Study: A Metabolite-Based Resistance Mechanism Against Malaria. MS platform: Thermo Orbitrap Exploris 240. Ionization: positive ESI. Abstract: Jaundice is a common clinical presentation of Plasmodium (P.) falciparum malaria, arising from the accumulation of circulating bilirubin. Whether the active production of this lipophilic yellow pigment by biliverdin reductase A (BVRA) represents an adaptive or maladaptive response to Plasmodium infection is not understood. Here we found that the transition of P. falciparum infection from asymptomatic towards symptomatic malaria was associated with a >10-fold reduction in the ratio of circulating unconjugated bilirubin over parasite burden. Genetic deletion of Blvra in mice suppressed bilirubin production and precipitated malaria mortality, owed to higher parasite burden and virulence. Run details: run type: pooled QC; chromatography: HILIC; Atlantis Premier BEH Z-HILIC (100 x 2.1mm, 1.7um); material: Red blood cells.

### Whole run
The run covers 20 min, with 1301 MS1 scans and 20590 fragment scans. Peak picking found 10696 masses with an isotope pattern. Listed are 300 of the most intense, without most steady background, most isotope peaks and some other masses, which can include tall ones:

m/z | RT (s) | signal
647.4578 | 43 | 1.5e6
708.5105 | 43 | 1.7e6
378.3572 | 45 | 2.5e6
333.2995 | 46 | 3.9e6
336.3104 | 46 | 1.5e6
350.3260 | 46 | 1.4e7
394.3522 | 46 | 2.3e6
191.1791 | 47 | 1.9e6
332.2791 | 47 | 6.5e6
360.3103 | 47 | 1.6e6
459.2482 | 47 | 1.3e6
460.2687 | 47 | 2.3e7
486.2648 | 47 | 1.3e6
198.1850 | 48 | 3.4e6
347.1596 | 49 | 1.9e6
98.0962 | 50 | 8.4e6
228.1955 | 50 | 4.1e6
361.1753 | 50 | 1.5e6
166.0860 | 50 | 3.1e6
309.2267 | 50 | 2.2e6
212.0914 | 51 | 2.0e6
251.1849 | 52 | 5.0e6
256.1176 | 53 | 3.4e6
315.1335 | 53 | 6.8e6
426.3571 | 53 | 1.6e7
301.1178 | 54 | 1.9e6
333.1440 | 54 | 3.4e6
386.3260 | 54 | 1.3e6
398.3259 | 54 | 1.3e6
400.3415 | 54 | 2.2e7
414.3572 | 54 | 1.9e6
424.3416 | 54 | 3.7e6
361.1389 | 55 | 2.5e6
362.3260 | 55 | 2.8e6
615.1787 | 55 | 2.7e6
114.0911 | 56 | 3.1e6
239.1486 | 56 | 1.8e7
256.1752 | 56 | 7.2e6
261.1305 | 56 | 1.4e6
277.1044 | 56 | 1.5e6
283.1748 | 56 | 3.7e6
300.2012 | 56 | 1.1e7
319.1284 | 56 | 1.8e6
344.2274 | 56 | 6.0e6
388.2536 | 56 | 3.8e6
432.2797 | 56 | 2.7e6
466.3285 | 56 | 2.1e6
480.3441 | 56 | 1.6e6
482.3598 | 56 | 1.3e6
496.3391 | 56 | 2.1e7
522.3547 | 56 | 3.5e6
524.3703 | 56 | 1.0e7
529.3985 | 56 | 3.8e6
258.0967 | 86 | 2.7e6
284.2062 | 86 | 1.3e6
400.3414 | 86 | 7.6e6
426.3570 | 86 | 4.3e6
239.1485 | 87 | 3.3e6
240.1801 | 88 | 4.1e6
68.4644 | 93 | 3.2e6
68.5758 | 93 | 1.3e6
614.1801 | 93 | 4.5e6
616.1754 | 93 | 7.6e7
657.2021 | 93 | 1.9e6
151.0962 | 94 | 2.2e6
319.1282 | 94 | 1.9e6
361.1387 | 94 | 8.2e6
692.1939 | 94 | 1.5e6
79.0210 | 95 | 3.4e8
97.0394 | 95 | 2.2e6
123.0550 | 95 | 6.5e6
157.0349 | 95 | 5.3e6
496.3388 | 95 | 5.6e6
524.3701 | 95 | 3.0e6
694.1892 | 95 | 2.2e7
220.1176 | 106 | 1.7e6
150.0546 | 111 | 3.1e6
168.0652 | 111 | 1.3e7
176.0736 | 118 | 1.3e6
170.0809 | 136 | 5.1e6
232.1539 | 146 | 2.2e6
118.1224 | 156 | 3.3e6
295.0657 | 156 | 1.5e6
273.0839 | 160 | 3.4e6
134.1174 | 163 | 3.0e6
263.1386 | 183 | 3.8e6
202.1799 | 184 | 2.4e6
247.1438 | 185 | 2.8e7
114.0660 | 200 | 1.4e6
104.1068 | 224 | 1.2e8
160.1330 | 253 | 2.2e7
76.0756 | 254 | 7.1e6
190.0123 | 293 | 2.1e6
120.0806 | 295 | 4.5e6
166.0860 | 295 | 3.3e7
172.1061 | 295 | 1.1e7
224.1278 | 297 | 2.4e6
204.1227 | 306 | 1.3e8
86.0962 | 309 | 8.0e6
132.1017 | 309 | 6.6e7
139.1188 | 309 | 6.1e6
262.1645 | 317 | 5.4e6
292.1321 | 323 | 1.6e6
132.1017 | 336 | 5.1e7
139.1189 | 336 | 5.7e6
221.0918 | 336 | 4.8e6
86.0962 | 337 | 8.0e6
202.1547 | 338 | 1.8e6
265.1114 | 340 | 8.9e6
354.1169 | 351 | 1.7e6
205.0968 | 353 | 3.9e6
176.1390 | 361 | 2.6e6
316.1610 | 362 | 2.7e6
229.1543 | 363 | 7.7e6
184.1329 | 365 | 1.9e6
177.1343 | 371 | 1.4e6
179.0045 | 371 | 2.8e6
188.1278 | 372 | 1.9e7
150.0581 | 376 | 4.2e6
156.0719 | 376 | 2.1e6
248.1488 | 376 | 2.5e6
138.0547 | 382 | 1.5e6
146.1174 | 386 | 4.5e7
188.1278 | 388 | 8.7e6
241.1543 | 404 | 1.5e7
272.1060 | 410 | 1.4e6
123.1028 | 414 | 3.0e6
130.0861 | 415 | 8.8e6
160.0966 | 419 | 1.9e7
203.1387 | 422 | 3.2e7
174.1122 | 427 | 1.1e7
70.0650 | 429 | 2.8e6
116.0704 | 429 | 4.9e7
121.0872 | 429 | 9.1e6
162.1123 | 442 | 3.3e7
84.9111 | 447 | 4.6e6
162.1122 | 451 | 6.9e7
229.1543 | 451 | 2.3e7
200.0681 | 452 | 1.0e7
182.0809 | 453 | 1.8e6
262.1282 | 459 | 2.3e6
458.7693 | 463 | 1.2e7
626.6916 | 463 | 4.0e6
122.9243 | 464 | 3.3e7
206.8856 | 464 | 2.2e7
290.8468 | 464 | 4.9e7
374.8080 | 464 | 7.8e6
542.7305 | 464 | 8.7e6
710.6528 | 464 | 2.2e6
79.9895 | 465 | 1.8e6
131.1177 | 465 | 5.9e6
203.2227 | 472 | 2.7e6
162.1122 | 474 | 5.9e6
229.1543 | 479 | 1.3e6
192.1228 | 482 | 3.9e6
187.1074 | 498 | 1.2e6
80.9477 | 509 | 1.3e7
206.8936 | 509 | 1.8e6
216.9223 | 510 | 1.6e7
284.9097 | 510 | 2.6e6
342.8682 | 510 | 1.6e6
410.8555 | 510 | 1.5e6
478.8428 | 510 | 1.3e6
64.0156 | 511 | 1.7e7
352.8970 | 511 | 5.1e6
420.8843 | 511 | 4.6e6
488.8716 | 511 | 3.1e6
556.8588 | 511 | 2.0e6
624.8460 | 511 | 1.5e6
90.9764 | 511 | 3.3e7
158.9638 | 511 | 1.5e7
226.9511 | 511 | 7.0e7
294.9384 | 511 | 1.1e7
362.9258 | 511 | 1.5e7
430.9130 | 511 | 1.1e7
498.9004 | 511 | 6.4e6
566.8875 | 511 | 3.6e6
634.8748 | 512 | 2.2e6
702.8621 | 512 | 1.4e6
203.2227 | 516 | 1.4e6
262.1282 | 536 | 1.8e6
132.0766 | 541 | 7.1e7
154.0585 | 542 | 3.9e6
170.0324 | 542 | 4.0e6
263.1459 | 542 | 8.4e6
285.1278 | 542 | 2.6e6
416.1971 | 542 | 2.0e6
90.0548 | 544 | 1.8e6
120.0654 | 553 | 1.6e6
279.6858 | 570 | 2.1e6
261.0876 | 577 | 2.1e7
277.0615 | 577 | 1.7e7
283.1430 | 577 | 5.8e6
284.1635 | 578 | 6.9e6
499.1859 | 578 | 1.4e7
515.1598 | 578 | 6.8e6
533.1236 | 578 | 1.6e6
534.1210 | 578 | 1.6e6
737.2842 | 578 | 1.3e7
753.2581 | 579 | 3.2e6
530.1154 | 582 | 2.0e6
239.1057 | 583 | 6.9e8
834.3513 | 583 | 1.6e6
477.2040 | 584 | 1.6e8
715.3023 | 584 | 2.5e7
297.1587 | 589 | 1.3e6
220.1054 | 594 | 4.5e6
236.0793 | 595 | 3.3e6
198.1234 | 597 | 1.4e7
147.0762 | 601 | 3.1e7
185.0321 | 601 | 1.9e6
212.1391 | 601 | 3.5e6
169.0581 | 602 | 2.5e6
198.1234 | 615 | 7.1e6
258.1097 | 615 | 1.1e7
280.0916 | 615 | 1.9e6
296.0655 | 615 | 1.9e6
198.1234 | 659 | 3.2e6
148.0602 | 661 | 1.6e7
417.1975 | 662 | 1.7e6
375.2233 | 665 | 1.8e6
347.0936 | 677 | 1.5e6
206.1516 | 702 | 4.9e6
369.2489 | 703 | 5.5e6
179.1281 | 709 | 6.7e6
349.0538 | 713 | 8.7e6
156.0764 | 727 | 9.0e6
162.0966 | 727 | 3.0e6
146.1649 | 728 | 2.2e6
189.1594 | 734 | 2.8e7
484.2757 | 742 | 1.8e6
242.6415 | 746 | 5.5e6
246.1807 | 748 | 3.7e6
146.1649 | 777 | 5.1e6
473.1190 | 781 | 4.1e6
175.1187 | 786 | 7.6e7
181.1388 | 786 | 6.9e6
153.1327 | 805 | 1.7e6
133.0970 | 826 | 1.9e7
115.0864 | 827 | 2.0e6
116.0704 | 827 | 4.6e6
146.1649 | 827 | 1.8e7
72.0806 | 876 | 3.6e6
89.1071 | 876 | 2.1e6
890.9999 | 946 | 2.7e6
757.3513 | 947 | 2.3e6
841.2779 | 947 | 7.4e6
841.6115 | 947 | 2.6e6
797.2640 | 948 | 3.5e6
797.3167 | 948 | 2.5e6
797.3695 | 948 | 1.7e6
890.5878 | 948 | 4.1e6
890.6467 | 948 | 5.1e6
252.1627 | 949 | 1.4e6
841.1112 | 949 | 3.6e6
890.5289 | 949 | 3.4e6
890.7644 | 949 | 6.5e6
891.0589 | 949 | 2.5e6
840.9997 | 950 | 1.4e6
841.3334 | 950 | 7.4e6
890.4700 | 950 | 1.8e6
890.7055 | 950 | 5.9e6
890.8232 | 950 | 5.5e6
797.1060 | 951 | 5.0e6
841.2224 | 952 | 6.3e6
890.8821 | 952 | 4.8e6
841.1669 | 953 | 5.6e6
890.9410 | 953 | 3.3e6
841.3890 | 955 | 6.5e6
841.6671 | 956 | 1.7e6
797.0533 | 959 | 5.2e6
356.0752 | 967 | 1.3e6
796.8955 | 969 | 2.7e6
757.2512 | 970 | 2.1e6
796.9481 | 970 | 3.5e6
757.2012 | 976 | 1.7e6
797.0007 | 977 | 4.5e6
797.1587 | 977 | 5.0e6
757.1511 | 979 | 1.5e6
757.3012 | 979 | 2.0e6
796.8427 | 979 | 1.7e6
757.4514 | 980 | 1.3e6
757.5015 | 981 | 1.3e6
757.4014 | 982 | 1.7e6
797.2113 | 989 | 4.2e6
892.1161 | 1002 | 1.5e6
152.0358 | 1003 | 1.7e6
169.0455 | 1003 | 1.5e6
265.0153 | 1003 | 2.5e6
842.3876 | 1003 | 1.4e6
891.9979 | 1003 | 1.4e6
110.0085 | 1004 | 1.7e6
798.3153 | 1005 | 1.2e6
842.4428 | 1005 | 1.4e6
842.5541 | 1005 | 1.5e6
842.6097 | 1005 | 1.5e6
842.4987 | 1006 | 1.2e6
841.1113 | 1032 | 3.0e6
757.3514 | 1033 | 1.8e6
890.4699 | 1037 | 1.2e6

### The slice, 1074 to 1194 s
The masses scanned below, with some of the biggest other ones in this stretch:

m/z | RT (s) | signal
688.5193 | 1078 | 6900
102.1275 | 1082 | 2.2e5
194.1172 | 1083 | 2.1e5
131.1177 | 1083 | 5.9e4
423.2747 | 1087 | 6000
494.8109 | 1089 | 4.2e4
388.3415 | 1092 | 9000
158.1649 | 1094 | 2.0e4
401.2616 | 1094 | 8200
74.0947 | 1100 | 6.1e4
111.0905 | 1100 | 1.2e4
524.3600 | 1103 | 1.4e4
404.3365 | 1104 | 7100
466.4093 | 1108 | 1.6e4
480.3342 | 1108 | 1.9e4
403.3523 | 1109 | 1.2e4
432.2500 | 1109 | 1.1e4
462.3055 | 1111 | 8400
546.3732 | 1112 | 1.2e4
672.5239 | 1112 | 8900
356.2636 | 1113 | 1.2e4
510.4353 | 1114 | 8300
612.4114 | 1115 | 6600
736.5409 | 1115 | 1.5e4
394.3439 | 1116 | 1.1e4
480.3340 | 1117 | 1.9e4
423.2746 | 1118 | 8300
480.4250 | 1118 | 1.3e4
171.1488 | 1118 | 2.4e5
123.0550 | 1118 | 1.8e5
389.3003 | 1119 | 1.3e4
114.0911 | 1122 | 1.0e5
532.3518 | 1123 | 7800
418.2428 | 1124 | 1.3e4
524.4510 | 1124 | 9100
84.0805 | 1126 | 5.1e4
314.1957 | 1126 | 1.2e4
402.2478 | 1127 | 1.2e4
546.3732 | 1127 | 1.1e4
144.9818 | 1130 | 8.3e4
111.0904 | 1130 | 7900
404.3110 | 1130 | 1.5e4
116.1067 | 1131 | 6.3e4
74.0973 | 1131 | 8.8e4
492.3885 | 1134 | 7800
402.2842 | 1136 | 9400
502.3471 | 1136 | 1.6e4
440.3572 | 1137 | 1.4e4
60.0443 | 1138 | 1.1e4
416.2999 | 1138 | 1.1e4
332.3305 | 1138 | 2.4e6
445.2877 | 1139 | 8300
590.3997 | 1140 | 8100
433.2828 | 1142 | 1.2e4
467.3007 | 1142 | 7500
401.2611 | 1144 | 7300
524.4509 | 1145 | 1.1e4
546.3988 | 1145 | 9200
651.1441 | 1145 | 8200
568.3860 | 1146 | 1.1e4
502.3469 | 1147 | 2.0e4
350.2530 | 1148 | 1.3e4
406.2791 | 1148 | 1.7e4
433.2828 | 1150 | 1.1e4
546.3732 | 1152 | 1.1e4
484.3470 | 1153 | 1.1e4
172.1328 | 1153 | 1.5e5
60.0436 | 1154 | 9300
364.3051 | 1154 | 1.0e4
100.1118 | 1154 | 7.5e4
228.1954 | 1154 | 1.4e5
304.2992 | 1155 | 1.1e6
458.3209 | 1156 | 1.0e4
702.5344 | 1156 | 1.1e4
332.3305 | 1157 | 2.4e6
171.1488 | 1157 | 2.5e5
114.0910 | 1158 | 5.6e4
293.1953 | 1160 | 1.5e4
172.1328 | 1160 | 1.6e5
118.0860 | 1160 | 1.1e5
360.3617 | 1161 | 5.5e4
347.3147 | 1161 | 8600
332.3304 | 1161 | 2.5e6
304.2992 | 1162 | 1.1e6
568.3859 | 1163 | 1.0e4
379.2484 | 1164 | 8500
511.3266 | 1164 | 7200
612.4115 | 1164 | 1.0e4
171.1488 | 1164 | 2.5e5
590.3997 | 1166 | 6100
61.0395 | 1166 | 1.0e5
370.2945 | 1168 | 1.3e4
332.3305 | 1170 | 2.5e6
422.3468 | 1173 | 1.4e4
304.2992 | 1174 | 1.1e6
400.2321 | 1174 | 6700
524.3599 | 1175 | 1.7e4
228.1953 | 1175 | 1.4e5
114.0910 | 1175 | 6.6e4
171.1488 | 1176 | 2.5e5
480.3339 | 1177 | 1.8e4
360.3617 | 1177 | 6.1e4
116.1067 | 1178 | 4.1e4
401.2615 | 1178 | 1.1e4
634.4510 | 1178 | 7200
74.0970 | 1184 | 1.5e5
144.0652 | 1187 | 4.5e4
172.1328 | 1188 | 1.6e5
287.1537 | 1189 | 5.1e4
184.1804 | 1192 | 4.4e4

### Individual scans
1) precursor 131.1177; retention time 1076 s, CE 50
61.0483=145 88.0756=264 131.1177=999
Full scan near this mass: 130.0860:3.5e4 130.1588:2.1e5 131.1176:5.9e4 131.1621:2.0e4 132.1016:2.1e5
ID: Ion C6H15N2O+, likely [M+H]+ of C6H14N2O; structure open. A better scan would help confirm this.
Fragment ions: 88.0756 C4H10NO+ (C2H5N lost) | 131.1177 C6H15N2O+ (precursor)

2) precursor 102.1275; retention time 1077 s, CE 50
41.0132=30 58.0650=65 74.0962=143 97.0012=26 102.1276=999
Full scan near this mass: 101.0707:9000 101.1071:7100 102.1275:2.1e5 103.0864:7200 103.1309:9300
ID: Ion C6H16N+, likely [M+H]+ of C6H15N; structure open.
Fragment ions: 58.0650 C3H8N+ (C3H8 lost) | 74.0962 C4H12N+ (C2H4 lost) | 102.1276 C6H16N+ (precursor)
Ranked candidates for C6H15N [M+H]+: Triethylamine, CCN(CC)CC, p=43% | hexylamine, CCCCCCN, p=15% | methanidyl(pentan-2-yl)azanium, [CH2-][NH2+]C(C)CCC, p=4% | not listed, p=38%

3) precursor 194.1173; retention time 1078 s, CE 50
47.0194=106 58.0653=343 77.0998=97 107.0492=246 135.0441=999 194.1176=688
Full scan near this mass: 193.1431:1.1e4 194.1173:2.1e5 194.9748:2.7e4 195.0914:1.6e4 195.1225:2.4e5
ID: Precursor loses C3H9N to 135.0441. By mass alone: 107.0492 C7H7O+, 58.0653 C3H8N+. Formula: undetermined. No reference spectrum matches.

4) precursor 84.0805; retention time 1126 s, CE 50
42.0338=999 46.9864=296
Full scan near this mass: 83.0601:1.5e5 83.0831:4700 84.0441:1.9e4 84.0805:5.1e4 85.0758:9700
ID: Composition C5H10N+; not identified further. May be an in-source fragment.
Fragment ions: 42.0338 C2H4N+ (C3H6 lost)

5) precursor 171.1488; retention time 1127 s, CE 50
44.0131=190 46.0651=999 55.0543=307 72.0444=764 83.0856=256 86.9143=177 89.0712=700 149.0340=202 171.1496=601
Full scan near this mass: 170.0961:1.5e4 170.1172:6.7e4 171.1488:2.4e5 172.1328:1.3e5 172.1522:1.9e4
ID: 3-Cyclohexyl-1,1-dimethylurea, CN(C)C(=O)NC1CCCCC1; C9H18N2O, [M+H]+. No standard was run.
Fragment ions: 44.0131 CH2NO+ | 46.0651 C2H8N+ | 55.0543 C4H7+ | 72.0444 C3H6NO+ (C6H13N lost) | 83.0856 C6H11+ (C3H8N2O lost) | 89.0712 C3H9N2O+ (C6H10 lost) | 171.1496 C9H19N2O+ (precursor)
Ranked candidates for C9H18N2O [M+H]+: 3-Cyclohexyl-1,1-dimethylurea, CN(C)C(=O)NC1CCCCC1, p=91% | not listed, p=9%

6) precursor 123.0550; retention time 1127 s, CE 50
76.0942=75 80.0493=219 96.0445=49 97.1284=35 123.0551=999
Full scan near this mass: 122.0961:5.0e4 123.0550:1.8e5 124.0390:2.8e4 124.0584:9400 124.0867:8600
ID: Ion C6H7N2O+, likely [M+H]+ of C6H6N2O; structure open.
Fragment ions: 80.0493 C5H6N+ (HNCO lost) | 96.0445 C5H6NO+ (HCN lost) | 123.0551 C6H7N2O+ (precursor)

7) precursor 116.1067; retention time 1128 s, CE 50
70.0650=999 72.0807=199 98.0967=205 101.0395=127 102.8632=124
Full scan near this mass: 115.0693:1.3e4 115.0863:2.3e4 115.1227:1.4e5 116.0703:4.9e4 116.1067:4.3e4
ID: Composition C6H14NO+; not identified further.
Fragment ions: 70.0650 C4H8N+ (C2H6O lost) | 72.0807 C4H10N+ (C2H4O lost) | 98.0967 C6H12N+ (H2O lost)

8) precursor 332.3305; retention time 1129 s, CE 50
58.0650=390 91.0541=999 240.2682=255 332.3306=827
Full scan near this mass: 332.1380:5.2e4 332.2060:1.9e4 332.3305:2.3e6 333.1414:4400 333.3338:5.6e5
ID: Composition C23H42N+; not identified further.
Fragment ions: 58.0650 C3H8N+ | 91.0541 C7H7+ | 240.2682 C16H34N+ (C7H8 lost) | 332.3306 C23H42N+ (precursor)

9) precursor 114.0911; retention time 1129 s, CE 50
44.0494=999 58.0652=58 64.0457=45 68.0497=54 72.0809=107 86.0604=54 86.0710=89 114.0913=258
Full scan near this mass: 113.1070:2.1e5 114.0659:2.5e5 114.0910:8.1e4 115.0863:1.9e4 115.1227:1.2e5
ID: Composition C6H12NO+; not identified further.
Fragment ions: 44.0494 C2H6N+ (C4H6O lost) | 58.0652 C3H8N+ (C3H4O lost) | 68.0497 C4H6N+ (C2H6O lost) | 72.0809 C4H10N+ (C2H2O lost) | 86.0604 C4H8NO+ (C2H4 lost) | 114.0913 C6H12NO+ (precursor)

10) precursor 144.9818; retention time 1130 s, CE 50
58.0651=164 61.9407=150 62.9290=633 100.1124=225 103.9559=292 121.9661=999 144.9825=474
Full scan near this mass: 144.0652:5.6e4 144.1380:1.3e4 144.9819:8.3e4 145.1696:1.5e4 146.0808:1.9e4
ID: Likely inorganic or metal-containing ion.

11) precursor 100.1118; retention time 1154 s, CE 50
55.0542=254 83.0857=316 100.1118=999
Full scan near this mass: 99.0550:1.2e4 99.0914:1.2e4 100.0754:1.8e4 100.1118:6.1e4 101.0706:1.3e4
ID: Composition C6H14N+; not identified further.
Fragment ions: 55.0542 C4H7+ (C2H7N lost) | 83.0857 C6H11+ (NH3 lost) | 100.1118 C6H14N+ (precursor)

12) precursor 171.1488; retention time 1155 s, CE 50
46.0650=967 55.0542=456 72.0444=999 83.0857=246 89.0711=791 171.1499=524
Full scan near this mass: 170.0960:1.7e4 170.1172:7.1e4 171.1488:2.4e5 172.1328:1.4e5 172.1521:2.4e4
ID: 3-Cyclohexyl-1,1-dimethylurea, CN(C)C(=O)NC1CCCCC1; C9H18N2O, [M+H]+. No standard was run.
Fragment ions: 46.0650 C2H8N+ | 55.0542 C4H7+ | 72.0444 C3H6NO+ (C6H13N lost) | 83.0857 C6H11+ (C3H8N2O lost) | 89.0711 C3H9N2O+ (C6H10 lost) | 171.1499 C9H19N2O+ (precursor)
Ranked candidates for C9H18N2O [M+H]+: 3-Cyclohexyl-1,1-dimethylurea, CN(C)C(=O)NC1CCCCC1, p=92% | not listed, p=8%

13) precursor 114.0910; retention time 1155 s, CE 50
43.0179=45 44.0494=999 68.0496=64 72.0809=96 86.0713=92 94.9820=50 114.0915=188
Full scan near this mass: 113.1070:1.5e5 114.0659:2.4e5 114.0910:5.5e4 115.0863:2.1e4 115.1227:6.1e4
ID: Composition C6H12NO+; not identified further.
Fragment ions: 43.0179 C2H3O+ (C4H9N lost) | 44.0494 C2H6N+ (C4H6O lost) | 68.0496 C4H6N+ (C2H6O lost) | 72.0809 C4H10N+ (C2H2O lost) | 114.0915 C6H12NO+ (precursor)

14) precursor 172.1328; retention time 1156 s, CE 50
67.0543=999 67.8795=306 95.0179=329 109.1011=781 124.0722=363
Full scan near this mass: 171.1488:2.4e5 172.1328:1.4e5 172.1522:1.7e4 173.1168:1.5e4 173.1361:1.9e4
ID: Composition C9H18NO2+; not identified further.
Fragment ions: 67.0543 C5H7+ | 109.1011 C8H13+ (CH5NO2 lost)

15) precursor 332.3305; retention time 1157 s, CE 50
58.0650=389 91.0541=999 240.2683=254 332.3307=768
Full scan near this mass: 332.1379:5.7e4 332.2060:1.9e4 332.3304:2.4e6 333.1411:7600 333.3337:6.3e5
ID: [M]+ of C23H42N: Benzyl-dimethyl-tetradecylammonium, CCCCCCCCCCCCCC[N+](C)(C)Cc1ccccc1, or an isomer much like it. Likely class: Benzene and substituted derivatives.
Fragment ions: 58.0650 C3H8N+ | 91.0541 C7H7+ | 240.2683 C16H34N+ (C7H8 lost) | 332.3307 C23H42N+ (precursor)

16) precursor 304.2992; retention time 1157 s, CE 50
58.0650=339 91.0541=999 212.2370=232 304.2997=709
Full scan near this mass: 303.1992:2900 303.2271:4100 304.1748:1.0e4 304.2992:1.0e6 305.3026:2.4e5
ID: [M]+ of C21H38N: Benzododecinium, CCCCCCCCCCCC[N+](C)(C)Cc1ccccc1, or an isomer much like it.
Fragment ions: 58.0650 C3H8N+ | 91.0541 C7H7+ | 212.2370 C14H30N+ (C7H8 lost) | 304.2997 C21H38N+ (precursor)

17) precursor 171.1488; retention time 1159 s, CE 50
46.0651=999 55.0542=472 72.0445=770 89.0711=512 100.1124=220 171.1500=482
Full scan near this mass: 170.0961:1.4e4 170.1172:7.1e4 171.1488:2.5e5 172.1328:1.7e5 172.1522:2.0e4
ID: Ion C9H19N2O+, likely [M+H]+ of C9H18N2O; structure open.
Fragment ions: 46.0651 C2H8N+ | 55.0542 C4H7+ | 72.0445 C3H6NO+ (C6H13N lost) | 89.0711 C3H9N2O+ (C6H10 lost) | 100.1124 C6H14N+ (C3H5NO lost) | 171.1500 C9H19N2O+ (precursor)
Ranked candidates for C9H18N2O [M+H]+: 3-Cyclohexyl-1,1-dimethylurea, CN(C)C(=O)NC1CCCCC1, p=31% | not listed, p=69%

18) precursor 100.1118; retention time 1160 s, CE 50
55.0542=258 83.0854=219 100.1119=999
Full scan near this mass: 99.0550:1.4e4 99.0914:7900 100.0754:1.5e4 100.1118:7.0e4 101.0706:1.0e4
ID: Composition C6H14N+; not identified further.
Fragment ions: 55.0542 C4H7+ (C2H7N lost) | 83.0854 C6H11+ (NH3 lost) | 100.1119 C6H14N+ (precursor)

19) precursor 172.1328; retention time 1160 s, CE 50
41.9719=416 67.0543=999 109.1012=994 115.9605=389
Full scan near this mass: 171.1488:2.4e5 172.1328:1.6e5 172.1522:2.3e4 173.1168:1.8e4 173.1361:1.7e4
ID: Composition C9H18NO2+; not identified further.
Fragment ions: 67.0543 C5H7+ | 109.1012 C8H13+ (CH5NO2 lost)

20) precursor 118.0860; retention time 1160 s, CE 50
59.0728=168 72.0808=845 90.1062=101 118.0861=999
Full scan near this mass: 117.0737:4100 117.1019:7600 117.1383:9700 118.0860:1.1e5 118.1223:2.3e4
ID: Composition C5H12NO2+; not identified further. Likely class: Carboxylic acids and derivatives.
Fragment ions: 72.0808 C4H10N+ (CH2O2 lost) | 118.0861 C5H12NO2+ (precursor)

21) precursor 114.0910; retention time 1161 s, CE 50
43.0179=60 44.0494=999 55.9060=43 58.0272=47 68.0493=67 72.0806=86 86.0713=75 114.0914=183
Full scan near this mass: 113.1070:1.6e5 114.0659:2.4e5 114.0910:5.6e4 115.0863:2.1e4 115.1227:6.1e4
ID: Composition C6H12NO+; not identified further.
Fragment ions: 43.0179 C2H3O+ (C4H9N lost) | 44.0494 C2H6N+ (C4H6O lost) | 68.0493 C4H6N+ (C2H6O lost) | 72.0806 C4H10N+ (C2H2O lost) | 114.0914 C6H12NO+ (precursor)

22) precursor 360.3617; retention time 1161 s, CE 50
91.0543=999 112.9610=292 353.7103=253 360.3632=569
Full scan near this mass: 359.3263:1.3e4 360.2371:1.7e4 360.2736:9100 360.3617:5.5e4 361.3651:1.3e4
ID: Composition C25H46N+; not identified further.
Fragment ions: 91.0543 C7H7+ | 360.3632 C25H46N+ (precursor)

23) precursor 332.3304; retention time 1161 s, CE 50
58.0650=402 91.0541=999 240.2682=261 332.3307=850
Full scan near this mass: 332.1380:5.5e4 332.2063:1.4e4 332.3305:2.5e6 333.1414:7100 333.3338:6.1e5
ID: [M]+ of C23H42N: Benzyl-dimethyl-tetradecylammonium, CCCCCCCCCCCCCC[N+](C)(C)Cc1ccccc1, or an isomer much like it.
Fragment ions: 58.0650 C3H8N+ | 91.0541 C7H7+ | 240.2682 C16H34N+ (C7H8 lost) | 332.3307 C23H42N+ (precursor)

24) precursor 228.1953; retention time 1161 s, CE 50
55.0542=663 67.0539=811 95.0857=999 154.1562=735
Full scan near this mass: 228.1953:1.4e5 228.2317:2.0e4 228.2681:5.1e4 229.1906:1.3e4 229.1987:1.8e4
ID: Composition C13H26NO2+; not identified further.
Fragment ions: 55.0542 C4H7+ | 67.0539 C5H7+ | 95.0857 C7H11+

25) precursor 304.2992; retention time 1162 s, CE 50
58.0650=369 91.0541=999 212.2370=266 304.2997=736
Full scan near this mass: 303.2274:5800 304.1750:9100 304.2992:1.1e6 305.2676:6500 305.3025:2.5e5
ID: [M]+ of C21H38N: Benzododecinium, CCCCCCCCCCCC[N+](C)(C)Cc1ccccc1, or an isomer much like it. Likely class: Benzene and substituted derivatives.
Fragment ions: 58.0650 C3H8N+ | 91.0541 C7H7+ | 212.2370 C14H30N+ (C7H8 lost) | 304.2997 C21H38N+ (precursor)

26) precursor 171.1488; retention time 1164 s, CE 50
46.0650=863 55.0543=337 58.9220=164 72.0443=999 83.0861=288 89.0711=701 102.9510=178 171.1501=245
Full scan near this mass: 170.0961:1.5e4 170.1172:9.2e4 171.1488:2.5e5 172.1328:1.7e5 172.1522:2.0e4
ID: 3-Cyclohexyl-1,1-dimethylurea, CN(C)C(=O)NC1CCCCC1; C9H18N2O, [M+H]+. No standard was run. Likely class: Organic carbonic acids and derivatives.
Fragment ions: 46.0650 C2H8N+ | 55.0543 C4H7+ | 72.0443 C3H6NO+ (C6H13N lost) | 83.0861 C6H11+ (C3H8N2O lost) | 89.0711 C3H9N2O+ (C6H10 lost) | 171.1501 C9H19N2O+ (precursor)
Ranked candidates for C9H18N2O [M+H]+: 3-Cyclohexyl-1,1-dimethylurea, CN(C)C(=O)NC1CCCCC1, p=92% | not listed, p=8%

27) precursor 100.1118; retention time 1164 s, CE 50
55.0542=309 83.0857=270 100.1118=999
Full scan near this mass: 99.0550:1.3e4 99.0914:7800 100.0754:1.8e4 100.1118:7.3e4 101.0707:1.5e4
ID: Composition C6H14N+; not identified further.
Fragment ions: 55.0542 C4H7+ (C2H7N lost) | 83.0857 C6H11+ (NH3 lost) | 100.1118 C6H14N+ (precursor)

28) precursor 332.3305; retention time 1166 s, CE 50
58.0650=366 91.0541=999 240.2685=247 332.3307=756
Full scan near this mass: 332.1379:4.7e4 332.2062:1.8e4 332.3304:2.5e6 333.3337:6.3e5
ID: [M]+ of C23H42N: Benzyl-dimethyl-tetradecylammonium, CCCCCCCCCCCCCC[N+](C)(C)Cc1ccccc1, or an isomer much like it. Likely class: Benzene and substituted derivatives.
Fragment ions: 58.0650 C3H8N+ | 91.0541 C7H7+ | 240.2685 C16H34N+ (C7H8 lost) | 332.3307 C23H42N+ (precursor)

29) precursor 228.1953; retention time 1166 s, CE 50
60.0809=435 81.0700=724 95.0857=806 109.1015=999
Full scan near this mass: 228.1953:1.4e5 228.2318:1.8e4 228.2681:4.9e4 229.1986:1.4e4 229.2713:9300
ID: Composition C13H26NO2+; not identified further.
Fragment ions: 81.0700 C6H9+ | 95.0857 C7H11+ | 109.1015 C8H13+

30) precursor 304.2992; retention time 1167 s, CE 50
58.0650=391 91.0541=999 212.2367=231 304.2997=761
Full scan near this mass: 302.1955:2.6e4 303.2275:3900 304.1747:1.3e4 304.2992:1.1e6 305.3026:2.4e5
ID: [M]+ of C21H38N: Benzododecinium, CCCCCCCCCCCC[N+](C)(C)Cc1ccccc1, or an isomer much like it.
Fragment ions: 58.0650 C3H8N+ | 91.0541 C7H7+ | 212.2367 C14H30N+ (C7H8 lost) | 304.2997 C21H38N+ (precursor)

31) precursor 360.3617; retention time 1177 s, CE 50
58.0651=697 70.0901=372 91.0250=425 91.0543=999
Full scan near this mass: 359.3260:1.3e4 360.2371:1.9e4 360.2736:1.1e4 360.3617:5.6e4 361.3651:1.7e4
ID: Composition C25H46N+; not identified further.
Fragment ions: 58.0651 C3H8N+ | 91.0543 C7H7+

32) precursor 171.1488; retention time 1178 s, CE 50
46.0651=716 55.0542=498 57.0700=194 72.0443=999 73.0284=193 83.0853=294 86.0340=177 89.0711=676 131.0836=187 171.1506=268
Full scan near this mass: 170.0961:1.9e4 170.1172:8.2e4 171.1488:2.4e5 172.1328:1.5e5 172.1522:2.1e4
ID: 3-Cyclohexyl-1,1-dimethylurea, CN(C)C(=O)NC1CCCCC1; C9H18N2O, [M+H]+. No standard was run.
Fragment ions: 46.0651 C2H8N+ | 55.0542 C4H7+ | 57.0700 C4H9+ | 72.0443 C3H6NO+ (C6H13N lost) | 83.0853 C6H11+ (C3H8N2O lost) | 89.0711 C3H9N2O+ (C6H10 lost) | 171.1506 C9H19N2O+ (precursor)
Ranked candidates for C9H18N2O [M+H]+: 3-Cyclohexyl-1,1-dimethylurea, CN(C)C(=O)NC1CCCCC1, p=91% | not listed, p=9%

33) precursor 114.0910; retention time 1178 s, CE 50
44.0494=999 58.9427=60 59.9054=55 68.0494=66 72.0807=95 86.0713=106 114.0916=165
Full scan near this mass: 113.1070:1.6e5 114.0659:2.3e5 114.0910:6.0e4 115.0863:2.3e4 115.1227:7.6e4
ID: Composition C6H12NO+; not identified further.
Fragment ions: 44.0494 C2H6N+ (C4H6O lost) | 68.0494 C4H6N+ (C2H6O lost) | 72.0807 C4H10N+ (C2H2O lost) | 114.0916 C6H12NO+ (precursor)

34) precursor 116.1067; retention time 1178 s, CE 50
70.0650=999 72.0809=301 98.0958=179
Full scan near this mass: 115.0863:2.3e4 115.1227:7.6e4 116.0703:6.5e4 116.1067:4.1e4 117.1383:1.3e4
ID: Composition C6H14NO+; not identified further.
Fragment ions: 70.0650 C4H8N+ (C2H6O lost) | 72.0809 C4H10N+ (C2H4O lost) | 98.0958 C6H12N+ (H2O lost)

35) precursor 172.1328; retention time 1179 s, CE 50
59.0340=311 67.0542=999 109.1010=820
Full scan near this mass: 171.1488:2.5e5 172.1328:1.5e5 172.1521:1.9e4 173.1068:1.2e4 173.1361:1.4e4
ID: Composition C9H18NO2+; not identified further.
Fragment ions: 67.0542 C5H7+ | 109.1010 C8H13+ (CH5NO2 lost)

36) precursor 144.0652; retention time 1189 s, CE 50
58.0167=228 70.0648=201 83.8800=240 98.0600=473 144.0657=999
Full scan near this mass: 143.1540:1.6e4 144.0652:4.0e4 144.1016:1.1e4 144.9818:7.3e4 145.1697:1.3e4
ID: Composition C6H10NO3+; not identified further. Likely class: Carboxylic acids and derivatives.
Fragment ions: 70.0648 C4H8N+ (C2H2O3 lost) | 98.0600 C5H8NO+ (CH2O2 lost) | 144.0657 C6H10NO3+ (precursor)

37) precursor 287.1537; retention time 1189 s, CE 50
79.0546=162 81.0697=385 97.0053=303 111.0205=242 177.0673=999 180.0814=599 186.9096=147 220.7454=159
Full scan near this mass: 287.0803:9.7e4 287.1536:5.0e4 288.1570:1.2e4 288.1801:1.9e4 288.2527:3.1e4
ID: By mass alone: 81.0697 C6H9+, 79.0546 C6H7+. Formula: undetermined. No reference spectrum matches. The spectrum may be mixed.

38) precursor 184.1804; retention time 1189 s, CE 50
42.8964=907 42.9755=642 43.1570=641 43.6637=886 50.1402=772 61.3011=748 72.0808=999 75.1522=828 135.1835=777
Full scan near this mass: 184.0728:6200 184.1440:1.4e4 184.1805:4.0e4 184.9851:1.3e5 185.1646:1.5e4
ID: Composition C10H22N3+; not identified further. A better scan would help confirm this. Much of the strong signal is not assigned to this ion.

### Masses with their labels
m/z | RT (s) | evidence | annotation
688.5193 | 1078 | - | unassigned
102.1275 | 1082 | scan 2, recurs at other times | probably C6H15N [M+H]+ (perhaps background, or a peak's tail)
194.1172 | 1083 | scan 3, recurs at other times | unassigned (perhaps background, or a peak's tail)
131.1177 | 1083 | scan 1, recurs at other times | probably C6H14N2O [M+H]+ (perhaps background, or a peak's tail)
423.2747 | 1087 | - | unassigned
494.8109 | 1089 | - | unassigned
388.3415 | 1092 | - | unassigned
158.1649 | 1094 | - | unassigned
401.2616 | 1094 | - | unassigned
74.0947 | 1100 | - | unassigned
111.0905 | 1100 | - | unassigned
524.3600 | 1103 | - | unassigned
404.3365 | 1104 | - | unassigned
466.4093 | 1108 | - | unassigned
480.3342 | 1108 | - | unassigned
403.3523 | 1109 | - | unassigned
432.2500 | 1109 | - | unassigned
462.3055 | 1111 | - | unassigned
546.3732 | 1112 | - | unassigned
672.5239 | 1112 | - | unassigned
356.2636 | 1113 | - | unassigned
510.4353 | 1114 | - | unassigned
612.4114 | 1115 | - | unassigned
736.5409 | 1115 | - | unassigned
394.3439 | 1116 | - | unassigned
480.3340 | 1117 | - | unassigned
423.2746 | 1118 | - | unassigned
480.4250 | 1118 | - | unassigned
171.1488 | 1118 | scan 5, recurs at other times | 3-Cyclohexyl-1,1-dimethylurea, C9H18N2O [M+H]+ (perhaps background, or a peak's tail)
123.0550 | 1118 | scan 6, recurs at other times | probably C6H6N2O [M+H]+ (perhaps background, or a peak's tail)
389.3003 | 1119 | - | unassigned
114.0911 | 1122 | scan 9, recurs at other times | C6H12NO+ (perhaps background, or a peak's tail)
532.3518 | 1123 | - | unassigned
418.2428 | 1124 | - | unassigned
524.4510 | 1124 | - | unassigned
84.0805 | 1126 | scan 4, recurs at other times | C5H10N+ (perhaps background, or a peak's tail)
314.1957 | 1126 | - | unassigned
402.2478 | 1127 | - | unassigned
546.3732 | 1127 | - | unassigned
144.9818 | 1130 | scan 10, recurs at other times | probably an inorganic or metal-containing ion (perhaps background, or a peak's tail)
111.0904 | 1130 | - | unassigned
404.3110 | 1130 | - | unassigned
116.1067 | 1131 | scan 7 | C6H14NO+
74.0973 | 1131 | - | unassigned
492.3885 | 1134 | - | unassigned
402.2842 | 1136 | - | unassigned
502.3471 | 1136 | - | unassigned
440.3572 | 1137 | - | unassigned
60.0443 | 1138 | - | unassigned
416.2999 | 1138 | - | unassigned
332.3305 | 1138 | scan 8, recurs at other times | C23H42N+ (perhaps background, or a peak's tail)
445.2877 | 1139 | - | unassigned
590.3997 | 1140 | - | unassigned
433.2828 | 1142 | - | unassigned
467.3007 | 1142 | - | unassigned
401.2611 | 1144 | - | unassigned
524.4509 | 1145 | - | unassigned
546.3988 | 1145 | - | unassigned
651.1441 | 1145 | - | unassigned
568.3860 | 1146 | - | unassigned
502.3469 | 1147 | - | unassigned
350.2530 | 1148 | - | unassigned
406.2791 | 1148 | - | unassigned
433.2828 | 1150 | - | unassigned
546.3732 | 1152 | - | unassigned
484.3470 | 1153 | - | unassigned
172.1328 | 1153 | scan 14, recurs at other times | C9H18NO2+ (perhaps background, or a peak's tail)
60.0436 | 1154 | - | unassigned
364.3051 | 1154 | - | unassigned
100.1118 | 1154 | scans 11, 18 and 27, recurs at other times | C6H14N+ (perhaps background, or a peak's tail)
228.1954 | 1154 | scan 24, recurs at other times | C13H26NO2+ (perhaps background, or a peak's tail)
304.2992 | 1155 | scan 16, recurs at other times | Benzododecinium or an isomer, C21H38N [M]+, usually a lab contaminant (perhaps background, or a peak's tail)
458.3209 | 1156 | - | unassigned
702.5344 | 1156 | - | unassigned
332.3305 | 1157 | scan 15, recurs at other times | Benzyl-dimethyl-tetradecylammonium or an isomer, C23H42N [M]+, usually a lab contaminant (perhaps background, or a peak's tail)
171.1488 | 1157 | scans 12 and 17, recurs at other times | 3-Cyclohexyl-1,1-dimethylurea, C9H18N2O [M+H]+ (perhaps background, or a peak's tail)
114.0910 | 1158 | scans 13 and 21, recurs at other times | C6H12NO+ (perhaps background, or a peak's tail)
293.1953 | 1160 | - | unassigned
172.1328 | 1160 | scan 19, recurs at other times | C9H18NO2+ (perhaps background, or a peak's tail)
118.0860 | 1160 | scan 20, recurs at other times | C5H12NO2+ (perhaps background, or a peak's tail)
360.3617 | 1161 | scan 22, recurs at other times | C25H46N+ (perhaps background, or a peak's tail)
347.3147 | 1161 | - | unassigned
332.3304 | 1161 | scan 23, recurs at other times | Benzyl-dimethyl-tetradecylammonium or an isomer, C23H42N [M]+, usually a lab contaminant (perhaps background, or a peak's tail)
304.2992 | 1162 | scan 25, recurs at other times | Benzododecinium or an isomer, C21H38N [M]+, usually a lab contaminant (perhaps background, or a peak's tail)
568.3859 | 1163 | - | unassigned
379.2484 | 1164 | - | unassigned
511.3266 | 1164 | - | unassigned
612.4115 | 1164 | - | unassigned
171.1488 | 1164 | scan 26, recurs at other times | 3-Cyclohexyl-1,1-dimethylurea, C9H18N2O [M+H]+ (perhaps background, or a peak's tail)
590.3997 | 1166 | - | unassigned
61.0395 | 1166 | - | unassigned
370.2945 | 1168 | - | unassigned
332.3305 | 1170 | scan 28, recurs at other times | Benzyl-dimethyl-tetradecylammonium or an isomer, C23H42N [M]+, usually a lab contaminant (perhaps background, or a peak's tail)
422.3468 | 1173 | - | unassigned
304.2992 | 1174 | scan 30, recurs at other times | Benzododecinium or an isomer, C21H38N [M]+, usually a lab contaminant (perhaps background, or a peak's tail)
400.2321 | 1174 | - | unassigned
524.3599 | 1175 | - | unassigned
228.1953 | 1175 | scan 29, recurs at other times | C13H26NO2+ (perhaps background, or a peak's tail)
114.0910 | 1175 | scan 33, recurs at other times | C6H12NO+ (perhaps background, or a peak's tail)
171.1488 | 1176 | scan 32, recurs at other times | 3-Cyclohexyl-1,1-dimethylurea, C9H18N2O [M+H]+ (perhaps background, or a peak's tail)
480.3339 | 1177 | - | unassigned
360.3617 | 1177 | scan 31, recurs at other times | C25H46N+ (perhaps background, or a peak's tail)
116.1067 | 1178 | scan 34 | C6H14NO+
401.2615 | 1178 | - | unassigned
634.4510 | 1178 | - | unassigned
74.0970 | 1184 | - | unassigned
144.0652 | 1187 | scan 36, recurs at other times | C6H10NO3+ (perhaps background, or a peak's tail)
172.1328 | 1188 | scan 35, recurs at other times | C9H18NO2+ (perhaps background, or a peak's tail)
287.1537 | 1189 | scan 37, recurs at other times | unassigned (perhaps background, or a peak's tail)
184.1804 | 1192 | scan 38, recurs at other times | probably C10H22N3+ (the spectrum may be mixed) (perhaps background, or a peak's tail)